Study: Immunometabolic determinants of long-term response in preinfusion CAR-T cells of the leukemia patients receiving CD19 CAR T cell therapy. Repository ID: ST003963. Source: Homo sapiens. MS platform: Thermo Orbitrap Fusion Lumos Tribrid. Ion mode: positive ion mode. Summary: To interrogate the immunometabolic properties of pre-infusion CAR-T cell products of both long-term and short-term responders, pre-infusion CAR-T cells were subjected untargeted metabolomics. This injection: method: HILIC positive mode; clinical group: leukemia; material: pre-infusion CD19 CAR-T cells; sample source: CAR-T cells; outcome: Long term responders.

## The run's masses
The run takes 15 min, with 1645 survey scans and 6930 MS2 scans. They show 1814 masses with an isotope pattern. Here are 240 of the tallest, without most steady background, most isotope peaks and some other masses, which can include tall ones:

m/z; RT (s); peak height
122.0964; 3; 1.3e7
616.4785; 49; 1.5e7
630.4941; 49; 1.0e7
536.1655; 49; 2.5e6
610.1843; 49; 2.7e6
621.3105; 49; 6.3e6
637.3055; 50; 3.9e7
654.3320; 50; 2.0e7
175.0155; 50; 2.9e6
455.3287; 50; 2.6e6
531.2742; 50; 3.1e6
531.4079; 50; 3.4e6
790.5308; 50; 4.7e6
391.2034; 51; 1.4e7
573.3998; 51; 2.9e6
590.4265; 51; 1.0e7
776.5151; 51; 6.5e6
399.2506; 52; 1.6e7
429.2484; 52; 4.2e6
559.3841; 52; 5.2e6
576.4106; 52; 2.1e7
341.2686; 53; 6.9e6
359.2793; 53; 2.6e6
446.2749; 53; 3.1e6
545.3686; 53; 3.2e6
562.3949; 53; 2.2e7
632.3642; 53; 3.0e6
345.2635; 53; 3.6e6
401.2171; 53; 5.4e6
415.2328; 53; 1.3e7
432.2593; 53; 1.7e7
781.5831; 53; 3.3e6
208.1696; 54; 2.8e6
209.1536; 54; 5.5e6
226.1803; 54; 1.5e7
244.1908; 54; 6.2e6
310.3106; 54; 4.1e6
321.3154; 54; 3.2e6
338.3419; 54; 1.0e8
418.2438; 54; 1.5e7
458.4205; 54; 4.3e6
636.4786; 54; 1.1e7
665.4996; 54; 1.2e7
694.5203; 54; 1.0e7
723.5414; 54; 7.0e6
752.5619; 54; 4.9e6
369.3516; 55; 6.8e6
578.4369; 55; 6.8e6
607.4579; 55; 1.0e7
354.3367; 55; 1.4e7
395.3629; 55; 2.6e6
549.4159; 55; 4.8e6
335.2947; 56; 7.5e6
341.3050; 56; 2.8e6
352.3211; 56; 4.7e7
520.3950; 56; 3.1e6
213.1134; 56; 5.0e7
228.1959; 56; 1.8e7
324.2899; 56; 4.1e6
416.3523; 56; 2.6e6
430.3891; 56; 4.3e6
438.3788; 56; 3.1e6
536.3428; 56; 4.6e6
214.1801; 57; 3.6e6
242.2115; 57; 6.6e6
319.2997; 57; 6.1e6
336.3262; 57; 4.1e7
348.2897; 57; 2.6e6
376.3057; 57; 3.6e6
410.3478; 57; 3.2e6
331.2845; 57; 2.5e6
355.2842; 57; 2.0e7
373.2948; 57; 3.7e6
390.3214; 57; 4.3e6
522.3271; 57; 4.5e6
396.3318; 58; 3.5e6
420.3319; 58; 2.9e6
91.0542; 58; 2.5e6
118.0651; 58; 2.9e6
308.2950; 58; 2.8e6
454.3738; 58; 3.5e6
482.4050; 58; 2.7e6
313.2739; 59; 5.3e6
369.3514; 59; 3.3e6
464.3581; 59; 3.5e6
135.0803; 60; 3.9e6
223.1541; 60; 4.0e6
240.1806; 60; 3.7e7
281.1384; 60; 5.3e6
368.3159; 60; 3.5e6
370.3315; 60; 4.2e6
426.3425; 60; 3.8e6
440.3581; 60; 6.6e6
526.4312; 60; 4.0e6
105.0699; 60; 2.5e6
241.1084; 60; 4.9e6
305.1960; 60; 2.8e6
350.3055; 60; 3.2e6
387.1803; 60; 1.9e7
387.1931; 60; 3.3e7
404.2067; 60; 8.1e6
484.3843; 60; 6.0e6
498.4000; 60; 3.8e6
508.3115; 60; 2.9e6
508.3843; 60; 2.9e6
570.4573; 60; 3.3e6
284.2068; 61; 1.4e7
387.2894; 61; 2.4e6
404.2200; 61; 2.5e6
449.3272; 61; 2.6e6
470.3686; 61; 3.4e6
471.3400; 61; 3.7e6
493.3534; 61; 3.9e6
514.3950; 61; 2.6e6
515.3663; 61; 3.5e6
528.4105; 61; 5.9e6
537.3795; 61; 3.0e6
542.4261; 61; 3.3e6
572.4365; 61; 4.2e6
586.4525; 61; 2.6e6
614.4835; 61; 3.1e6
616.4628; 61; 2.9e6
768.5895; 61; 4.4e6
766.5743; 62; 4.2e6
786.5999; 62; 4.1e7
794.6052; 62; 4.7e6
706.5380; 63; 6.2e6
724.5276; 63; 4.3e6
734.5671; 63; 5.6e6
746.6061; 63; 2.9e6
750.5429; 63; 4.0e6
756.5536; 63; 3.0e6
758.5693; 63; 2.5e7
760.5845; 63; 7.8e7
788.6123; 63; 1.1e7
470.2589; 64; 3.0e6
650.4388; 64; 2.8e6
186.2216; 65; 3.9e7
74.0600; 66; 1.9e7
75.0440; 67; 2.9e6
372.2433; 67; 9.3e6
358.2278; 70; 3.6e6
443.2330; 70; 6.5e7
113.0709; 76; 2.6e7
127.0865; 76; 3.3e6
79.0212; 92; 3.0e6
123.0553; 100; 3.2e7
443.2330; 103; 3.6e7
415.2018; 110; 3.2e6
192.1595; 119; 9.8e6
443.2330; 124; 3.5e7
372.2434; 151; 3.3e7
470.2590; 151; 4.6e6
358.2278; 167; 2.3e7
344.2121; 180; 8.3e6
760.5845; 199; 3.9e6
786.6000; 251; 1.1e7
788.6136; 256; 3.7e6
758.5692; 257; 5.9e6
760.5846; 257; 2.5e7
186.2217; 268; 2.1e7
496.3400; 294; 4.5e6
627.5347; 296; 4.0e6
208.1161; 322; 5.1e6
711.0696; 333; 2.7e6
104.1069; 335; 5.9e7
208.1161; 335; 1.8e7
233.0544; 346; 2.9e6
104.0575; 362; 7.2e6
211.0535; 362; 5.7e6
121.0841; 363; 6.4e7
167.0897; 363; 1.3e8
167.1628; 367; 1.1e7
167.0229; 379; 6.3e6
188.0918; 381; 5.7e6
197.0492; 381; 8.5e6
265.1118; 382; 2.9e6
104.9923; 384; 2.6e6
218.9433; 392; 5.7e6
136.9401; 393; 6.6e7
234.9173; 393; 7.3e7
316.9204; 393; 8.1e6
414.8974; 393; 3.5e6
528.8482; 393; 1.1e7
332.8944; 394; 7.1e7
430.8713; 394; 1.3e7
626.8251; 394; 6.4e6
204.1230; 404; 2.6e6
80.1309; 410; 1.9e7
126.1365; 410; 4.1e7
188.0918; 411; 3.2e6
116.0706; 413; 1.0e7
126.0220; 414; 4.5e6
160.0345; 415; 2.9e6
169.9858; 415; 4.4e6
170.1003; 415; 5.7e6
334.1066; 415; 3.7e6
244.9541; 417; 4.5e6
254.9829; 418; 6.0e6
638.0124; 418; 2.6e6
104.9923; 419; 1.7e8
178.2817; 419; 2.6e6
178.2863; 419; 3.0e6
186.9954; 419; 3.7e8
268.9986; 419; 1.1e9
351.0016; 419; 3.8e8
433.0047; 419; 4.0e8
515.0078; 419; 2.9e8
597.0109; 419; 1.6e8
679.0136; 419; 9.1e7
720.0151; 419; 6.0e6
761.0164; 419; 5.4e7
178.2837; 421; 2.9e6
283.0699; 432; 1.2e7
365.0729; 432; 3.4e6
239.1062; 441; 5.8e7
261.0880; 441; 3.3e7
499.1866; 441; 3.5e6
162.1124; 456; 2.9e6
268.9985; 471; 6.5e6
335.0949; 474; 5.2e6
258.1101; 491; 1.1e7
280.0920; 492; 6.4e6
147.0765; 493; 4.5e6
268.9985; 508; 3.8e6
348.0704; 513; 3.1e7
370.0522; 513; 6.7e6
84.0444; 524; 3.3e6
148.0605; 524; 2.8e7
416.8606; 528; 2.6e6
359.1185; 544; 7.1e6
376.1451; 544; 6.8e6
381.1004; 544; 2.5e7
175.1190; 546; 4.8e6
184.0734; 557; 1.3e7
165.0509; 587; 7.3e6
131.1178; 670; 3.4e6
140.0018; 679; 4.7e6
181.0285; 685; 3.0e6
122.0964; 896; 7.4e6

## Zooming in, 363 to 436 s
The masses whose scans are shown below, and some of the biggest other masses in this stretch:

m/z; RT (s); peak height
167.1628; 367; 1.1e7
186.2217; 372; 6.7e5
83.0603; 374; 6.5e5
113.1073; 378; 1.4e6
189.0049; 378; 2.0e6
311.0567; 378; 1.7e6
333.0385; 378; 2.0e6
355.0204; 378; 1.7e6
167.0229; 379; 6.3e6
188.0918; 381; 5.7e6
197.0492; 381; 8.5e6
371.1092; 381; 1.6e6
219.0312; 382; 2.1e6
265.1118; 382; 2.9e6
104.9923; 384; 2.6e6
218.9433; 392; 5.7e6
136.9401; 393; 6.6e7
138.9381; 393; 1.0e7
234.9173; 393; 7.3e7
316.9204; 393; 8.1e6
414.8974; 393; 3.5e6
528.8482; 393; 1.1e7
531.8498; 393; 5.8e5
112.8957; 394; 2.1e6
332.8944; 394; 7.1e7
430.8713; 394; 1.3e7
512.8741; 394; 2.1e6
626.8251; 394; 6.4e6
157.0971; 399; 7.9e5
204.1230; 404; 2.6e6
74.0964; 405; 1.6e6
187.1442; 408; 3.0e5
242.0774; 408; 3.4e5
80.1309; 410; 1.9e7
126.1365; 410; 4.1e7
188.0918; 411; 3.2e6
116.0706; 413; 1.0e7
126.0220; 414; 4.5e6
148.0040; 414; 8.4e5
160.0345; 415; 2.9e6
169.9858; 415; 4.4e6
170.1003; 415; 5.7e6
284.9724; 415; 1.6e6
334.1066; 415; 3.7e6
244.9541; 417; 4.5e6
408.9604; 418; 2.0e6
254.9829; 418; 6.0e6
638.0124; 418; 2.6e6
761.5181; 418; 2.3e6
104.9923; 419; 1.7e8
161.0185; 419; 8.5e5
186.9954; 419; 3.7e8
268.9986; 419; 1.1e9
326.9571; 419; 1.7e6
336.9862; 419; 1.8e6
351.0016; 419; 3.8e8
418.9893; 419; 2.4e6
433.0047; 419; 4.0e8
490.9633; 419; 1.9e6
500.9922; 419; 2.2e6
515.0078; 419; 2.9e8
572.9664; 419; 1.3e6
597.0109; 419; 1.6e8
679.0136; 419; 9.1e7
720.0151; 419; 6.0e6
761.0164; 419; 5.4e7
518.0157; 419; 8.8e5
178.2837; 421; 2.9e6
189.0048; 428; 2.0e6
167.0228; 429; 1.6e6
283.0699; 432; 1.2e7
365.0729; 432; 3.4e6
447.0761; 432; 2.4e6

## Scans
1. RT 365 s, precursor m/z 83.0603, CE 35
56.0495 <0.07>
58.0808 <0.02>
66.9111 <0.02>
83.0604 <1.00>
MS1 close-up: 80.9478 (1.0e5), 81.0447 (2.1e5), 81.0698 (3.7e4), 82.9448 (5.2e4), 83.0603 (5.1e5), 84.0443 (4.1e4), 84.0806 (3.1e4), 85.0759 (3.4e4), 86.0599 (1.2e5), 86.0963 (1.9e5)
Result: Likely formula C4H6N2 ([M+H]+, ion C4H7N2+). Confidence 0.92.
Fragment ions: 56.0495: C3H6N+ loss of HCN | 83.0604: C4H7N2+ (precursor)
Possible structures for C4H6N2 [M+H]+ (probability): Fomepizole, Cc1cn[nH]c1 41% | 1-Methylimidazole, Cn1ccnc1 14% | 4-methylimidazole, Cc1cnc[nH]1 5% | not listed 40%

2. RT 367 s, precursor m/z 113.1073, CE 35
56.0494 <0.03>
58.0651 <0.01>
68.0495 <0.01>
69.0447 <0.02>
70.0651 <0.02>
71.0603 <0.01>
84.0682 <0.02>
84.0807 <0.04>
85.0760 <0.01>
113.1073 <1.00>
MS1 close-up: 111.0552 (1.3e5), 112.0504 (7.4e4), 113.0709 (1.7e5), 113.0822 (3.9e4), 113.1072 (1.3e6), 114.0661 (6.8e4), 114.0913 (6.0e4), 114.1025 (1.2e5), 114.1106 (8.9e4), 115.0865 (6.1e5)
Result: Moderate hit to 1,4-Diazabicyclo[2.2.2]octane, C1CN2CCN1CC2; C6H12N2 as [M+H]+. The formula is firmer than the structure.
Fragment ions: 56.0494: C3H6N+ loss of C3H7N | 58.0651: C3H8N+ loss of C3H5N | 70.0651: C4H8N+ loss of C2H5N | 84.0807: C5H10N+ loss of CH3N | 113.1073: C6H13N2+ (precursor)

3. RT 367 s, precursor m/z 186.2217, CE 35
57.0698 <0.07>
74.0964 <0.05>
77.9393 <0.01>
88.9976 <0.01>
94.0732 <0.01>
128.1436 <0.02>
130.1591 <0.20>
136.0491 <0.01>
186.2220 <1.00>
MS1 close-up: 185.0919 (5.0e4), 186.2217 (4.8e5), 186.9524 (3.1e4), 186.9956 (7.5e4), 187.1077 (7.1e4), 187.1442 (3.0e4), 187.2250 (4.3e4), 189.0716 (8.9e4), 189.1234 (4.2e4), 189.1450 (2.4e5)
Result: The ion is C12H28N+. Confidence 1.00. Class: Organonitrogen compounds.
Fragment ions: 57.0698: C4H9+ | 74.0964: C4H12N+ | 128.1436: C8H18N+ loss of C4H10 | 130.1591: C8H20N+ loss of C4H8 | 186.2220: C12H28N+ (precursor)

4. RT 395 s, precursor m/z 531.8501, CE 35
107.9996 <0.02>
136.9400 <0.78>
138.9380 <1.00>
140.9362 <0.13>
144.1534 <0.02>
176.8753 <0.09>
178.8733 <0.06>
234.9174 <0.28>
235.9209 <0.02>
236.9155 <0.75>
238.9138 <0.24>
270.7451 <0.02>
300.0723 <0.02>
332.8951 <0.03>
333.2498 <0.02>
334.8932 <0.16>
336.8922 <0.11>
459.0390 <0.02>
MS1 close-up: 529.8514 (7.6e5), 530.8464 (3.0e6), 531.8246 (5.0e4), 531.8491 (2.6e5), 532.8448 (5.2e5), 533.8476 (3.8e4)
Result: Likely inorganic or metal-containing ion. Confidence 0.80.

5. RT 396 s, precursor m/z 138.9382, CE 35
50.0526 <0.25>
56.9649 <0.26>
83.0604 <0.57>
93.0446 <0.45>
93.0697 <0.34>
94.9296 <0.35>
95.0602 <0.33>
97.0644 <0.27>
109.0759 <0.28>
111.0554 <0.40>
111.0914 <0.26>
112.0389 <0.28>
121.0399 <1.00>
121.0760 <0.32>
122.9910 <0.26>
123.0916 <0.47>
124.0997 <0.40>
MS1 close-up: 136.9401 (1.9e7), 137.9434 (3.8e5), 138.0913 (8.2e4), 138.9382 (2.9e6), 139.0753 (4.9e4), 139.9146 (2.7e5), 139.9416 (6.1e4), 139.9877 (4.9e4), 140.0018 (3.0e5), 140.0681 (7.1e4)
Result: Formula: undetermined. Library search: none.

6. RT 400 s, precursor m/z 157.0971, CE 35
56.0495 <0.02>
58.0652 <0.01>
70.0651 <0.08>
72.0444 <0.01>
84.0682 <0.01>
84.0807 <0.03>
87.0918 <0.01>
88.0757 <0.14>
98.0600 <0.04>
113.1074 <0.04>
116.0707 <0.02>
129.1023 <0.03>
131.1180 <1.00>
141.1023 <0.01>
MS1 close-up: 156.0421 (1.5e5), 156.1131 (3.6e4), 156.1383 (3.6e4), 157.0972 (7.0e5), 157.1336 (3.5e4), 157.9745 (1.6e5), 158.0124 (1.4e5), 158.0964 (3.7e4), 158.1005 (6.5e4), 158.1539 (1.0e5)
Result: The ion is C7H13N2O2+. Some main peaks are unassigned, so the spectrum may be mixed.

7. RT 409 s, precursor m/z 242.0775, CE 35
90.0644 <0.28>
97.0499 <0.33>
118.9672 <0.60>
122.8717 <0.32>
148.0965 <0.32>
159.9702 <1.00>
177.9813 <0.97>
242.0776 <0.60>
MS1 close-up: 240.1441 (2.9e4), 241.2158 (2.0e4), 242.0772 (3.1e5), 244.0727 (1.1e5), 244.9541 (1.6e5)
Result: Likely inorganic or metal-containing ion. A better scan would help confirm this. Confidence 0.77.

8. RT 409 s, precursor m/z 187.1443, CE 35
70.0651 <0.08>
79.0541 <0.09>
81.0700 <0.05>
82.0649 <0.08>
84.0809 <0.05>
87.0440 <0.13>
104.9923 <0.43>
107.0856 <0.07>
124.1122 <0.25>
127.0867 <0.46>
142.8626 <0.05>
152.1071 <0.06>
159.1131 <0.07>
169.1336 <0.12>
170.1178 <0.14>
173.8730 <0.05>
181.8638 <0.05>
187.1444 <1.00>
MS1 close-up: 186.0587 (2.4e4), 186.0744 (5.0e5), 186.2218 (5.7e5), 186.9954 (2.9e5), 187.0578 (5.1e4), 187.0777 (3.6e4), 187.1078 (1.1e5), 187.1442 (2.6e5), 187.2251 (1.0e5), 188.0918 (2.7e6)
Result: Best ion formula, uncertain: C9H19N2O2+. Confidence 0.78. The spectrum may be mixed.
Fragment ions: 70.0651: C4H8N+ | 79.0541: C6H7+ | 81.0700: C6H9+ | 82.0649: C5H8N+ | 84.0809: C5H10N+ | 87.0440: C4H7O2+ | 107.0856: C8H11+ | 124.1122: C8H14N+ loss of CH5NO2 | 127.0867: C6H11N2O+ loss of C3H8O | 152.1071: C9H14NO+ loss of H2O + NH3 | 159.1131: C7H15N2O2+ loss of C2H4 | 169.1336: C9H17N2O+ loss of H2O | 170.1178: C9H16NO2+ loss of NH3 | 187.1444: C9H19N2O2+ (precursor)

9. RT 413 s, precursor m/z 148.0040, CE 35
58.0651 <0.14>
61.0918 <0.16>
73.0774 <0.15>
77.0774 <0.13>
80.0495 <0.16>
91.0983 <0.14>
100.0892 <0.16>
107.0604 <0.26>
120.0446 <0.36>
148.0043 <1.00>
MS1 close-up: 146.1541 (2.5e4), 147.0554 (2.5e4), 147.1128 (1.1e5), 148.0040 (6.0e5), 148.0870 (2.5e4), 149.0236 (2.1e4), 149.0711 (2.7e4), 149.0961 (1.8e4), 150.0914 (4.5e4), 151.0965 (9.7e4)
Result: The ion is C2H7NNaO3S+. Another ion of the same compound would help confirm this.

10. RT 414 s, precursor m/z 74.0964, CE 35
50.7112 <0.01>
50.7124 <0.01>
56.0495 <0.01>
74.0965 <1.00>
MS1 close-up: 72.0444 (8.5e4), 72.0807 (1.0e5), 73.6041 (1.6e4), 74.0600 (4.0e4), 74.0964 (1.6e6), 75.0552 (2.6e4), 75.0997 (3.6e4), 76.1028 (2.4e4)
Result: The ion is C4H12N+. A better scan would help confirm this.

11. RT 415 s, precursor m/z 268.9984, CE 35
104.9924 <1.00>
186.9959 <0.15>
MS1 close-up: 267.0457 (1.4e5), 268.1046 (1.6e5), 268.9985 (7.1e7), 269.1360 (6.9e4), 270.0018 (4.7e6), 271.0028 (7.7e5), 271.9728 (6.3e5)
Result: Probably not a sample metabolite as such: salt cluster ion, C6H9O6Na4+. Confidence 0.97.

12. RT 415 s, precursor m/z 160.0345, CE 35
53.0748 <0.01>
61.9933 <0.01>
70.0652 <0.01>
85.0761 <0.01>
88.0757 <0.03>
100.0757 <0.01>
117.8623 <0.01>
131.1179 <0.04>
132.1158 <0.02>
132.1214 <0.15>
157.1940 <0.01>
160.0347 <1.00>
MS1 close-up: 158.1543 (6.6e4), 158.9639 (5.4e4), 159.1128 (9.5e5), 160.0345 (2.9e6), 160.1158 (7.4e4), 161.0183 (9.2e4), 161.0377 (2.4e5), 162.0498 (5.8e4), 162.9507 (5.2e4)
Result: Formula: undetermined. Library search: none.

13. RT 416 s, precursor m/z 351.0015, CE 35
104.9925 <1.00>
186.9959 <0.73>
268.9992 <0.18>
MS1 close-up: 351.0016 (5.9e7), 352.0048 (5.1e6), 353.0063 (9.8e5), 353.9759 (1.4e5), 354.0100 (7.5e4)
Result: Probably not a sample metabolite as such: salt cluster ion, C8H12O8Na5+. Confidence 0.97.

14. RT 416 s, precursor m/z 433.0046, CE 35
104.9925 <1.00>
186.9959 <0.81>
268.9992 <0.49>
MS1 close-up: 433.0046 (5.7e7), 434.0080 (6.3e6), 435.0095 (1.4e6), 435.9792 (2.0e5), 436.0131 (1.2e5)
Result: Probably not a sample metabolite as such: salt cluster ion, C10H15O10Na6+. Confidence 0.87.

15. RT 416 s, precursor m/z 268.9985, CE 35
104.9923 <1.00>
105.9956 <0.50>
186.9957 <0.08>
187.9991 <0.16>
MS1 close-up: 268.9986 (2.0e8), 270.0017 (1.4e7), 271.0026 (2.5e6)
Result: Probably not a sample metabolite as such: salt cluster ion, C6H9O6Na4+. Confidence 0.97.

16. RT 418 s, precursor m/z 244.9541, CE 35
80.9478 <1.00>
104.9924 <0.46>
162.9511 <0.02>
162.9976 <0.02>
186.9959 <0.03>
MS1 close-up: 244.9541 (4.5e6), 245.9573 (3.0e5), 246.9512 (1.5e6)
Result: Likely inorganic or metal-containing ion. Confidence 0.80.

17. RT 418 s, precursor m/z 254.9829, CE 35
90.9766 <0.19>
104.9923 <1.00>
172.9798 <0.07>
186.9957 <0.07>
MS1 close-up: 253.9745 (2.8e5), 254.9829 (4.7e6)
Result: Probably not a sample metabolite as such: salt cluster ion, C5H7O6Na4+. Confidence 0.97.

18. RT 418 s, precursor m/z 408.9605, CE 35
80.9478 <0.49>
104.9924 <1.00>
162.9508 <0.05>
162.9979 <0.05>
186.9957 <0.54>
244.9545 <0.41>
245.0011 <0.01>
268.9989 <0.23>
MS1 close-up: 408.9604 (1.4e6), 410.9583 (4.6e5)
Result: Probably not a sample metabolite as such: salt cluster ion, C8H12O8ClNa6+. Confidence 0.95.

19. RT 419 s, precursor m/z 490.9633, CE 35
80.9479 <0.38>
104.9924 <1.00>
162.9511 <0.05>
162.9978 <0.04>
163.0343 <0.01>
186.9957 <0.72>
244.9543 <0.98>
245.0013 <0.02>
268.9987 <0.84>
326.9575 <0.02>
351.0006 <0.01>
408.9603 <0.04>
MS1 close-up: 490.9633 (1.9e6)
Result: Probably not a sample metabolite as such: salt cluster ion, C10H15O10ClNa7+. Confidence 0.83.

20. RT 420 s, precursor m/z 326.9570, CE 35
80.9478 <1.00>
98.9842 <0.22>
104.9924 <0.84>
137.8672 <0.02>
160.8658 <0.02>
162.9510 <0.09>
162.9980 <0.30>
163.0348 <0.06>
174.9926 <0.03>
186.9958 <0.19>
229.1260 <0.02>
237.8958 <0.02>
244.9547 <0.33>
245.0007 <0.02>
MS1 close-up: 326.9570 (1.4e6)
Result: Probably not a sample metabolite as such: salt cluster ion, C6H9O6ClNa5+. Confidence 0.95.

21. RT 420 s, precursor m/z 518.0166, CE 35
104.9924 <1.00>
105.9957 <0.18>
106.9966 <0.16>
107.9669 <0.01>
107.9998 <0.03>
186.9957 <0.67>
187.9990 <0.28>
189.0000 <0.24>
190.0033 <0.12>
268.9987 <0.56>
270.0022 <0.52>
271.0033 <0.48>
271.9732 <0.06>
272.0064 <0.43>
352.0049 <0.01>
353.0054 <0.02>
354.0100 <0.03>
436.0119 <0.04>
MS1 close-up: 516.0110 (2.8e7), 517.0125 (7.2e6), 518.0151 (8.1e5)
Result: Probably not a sample metabolite as such: iron adduct ion, FeC16H20N3O11S+. Confidence 0.55.

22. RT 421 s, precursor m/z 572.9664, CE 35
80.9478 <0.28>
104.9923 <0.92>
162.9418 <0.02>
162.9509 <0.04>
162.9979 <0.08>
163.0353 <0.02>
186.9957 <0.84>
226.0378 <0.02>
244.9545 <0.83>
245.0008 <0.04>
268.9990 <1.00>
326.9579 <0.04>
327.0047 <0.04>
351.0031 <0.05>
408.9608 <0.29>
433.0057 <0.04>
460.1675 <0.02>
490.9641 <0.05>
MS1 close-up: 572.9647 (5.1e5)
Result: Probably not a sample metabolite as such: salt cluster ion, C12H18O12ClNa8+. Confidence 0.81.

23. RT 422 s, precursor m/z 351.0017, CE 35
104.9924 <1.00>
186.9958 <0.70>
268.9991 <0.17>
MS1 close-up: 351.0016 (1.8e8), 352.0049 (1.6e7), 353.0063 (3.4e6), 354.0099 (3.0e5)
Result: Probably not a sample metabolite as such: salt cluster ion, C8H12O8Na5+. Confidence 0.97.

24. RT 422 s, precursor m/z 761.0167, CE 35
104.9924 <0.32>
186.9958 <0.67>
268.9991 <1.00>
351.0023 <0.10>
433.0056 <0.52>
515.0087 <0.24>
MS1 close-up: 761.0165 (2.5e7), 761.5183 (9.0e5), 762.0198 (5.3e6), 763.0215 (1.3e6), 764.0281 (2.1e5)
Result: Probably not a sample metabolite as such: salt cluster ion, C18H27O18Na10+. Confidence 0.63.

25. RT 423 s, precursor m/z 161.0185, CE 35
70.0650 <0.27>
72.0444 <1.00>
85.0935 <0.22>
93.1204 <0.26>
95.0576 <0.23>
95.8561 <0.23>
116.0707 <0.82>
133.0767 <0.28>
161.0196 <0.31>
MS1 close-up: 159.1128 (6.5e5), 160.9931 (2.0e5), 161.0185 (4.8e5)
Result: Formula: undetermined. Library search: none.

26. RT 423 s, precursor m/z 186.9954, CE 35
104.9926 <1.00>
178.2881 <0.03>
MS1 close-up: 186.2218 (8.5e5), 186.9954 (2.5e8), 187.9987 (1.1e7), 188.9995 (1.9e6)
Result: Probably not a sample metabolite as such: salt cluster ion, C4H6O4Na3+. A better scan would help confirm this. Confidence 0.93.

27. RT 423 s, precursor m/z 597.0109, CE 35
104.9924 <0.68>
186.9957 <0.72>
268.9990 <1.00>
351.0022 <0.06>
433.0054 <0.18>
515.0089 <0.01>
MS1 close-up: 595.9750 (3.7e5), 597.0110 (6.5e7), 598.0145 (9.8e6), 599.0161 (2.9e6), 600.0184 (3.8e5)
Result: Probably not a sample metabolite as such: salt cluster ion, C14H21O14Na8+. Confidence 0.94.

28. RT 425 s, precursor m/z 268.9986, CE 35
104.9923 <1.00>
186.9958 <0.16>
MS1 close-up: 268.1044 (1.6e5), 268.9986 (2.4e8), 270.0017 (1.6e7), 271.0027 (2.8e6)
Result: Probably not a sample metabolite as such: salt cluster ion, C6H9O6Na4+. Confidence 0.97.

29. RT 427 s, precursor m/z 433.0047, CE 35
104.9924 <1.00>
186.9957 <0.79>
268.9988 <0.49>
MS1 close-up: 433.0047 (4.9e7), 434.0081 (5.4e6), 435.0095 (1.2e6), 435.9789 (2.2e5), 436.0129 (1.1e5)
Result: Probably not a sample metabolite as such: salt cluster ion, C10H15O10Na6+. Confidence 0.87.

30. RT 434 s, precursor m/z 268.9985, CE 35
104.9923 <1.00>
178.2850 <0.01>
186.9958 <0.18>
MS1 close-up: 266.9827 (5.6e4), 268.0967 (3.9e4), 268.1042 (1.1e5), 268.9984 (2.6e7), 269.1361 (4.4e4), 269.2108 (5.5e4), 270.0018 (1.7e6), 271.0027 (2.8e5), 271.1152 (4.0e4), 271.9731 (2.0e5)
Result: Probably not a sample metabolite as such: salt cluster ion, C6H9O6Na4+. Confidence 0.97.

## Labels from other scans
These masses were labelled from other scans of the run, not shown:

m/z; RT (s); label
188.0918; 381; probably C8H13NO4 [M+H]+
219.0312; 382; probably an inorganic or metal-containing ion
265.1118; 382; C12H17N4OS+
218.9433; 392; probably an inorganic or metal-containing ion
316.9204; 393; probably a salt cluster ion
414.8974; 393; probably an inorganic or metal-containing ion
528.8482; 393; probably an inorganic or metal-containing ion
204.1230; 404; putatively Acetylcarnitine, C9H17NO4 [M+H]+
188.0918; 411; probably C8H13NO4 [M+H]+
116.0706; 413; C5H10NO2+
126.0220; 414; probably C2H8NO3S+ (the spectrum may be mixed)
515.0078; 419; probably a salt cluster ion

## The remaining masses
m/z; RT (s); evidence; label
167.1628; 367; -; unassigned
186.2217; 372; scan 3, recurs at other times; C12H28N+ (perhaps background, or a peak's tail)
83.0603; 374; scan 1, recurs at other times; probably C4H6N2 [M+H]+ (perhaps background, or a peak's tail)
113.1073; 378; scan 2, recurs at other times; tentatively 1,4-Diazabicyclo[2.2.2]octane or an isomer, C6H12N2 [M+H]+, usually a lab contaminant (perhaps background, or a peak's tail)
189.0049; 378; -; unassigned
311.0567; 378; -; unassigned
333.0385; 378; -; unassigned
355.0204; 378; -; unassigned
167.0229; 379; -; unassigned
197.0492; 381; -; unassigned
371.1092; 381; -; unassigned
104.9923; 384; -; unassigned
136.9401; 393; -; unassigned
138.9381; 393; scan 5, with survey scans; probably an isotope peak of 136.9401
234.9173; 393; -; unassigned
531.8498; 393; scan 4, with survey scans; probably an isotope peak of 528.8482
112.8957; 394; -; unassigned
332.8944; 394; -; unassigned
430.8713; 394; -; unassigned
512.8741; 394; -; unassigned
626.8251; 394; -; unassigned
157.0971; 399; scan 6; probably C7H13N2O2+ (the spectrum may be mixed)
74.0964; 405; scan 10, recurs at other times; probably C4H12N+ (perhaps background, or a peak's tail)
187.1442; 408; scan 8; tentatively C9H19N2O2+ (the spectrum may be mixed)
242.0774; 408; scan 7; probably an inorganic or metal-containing ion
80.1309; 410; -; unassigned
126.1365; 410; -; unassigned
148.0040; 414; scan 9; probably C2H7NNaO3S+
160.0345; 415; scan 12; unassigned
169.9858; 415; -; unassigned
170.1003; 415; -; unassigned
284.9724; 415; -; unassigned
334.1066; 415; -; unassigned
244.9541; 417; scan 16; probably an inorganic or metal-containing ion
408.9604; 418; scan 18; probably a salt cluster ion
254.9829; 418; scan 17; probably a salt cluster ion
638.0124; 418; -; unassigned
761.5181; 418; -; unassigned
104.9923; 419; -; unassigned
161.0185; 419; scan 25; unassigned
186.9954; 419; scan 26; probably a salt cluster ion
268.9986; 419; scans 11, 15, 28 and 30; probably a salt cluster ion
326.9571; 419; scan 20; probably a salt cluster ion
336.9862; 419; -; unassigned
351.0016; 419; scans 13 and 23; probably a salt cluster ion
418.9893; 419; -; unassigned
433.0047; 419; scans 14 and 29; probably a salt cluster ion
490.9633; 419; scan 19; probably a salt cluster ion
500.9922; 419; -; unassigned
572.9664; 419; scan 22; probably a salt cluster ion
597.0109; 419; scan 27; probably a salt cluster ion
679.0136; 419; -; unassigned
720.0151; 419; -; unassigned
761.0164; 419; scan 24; probably a salt cluster ion
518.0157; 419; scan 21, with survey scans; probably an isotope peak of 515.0078
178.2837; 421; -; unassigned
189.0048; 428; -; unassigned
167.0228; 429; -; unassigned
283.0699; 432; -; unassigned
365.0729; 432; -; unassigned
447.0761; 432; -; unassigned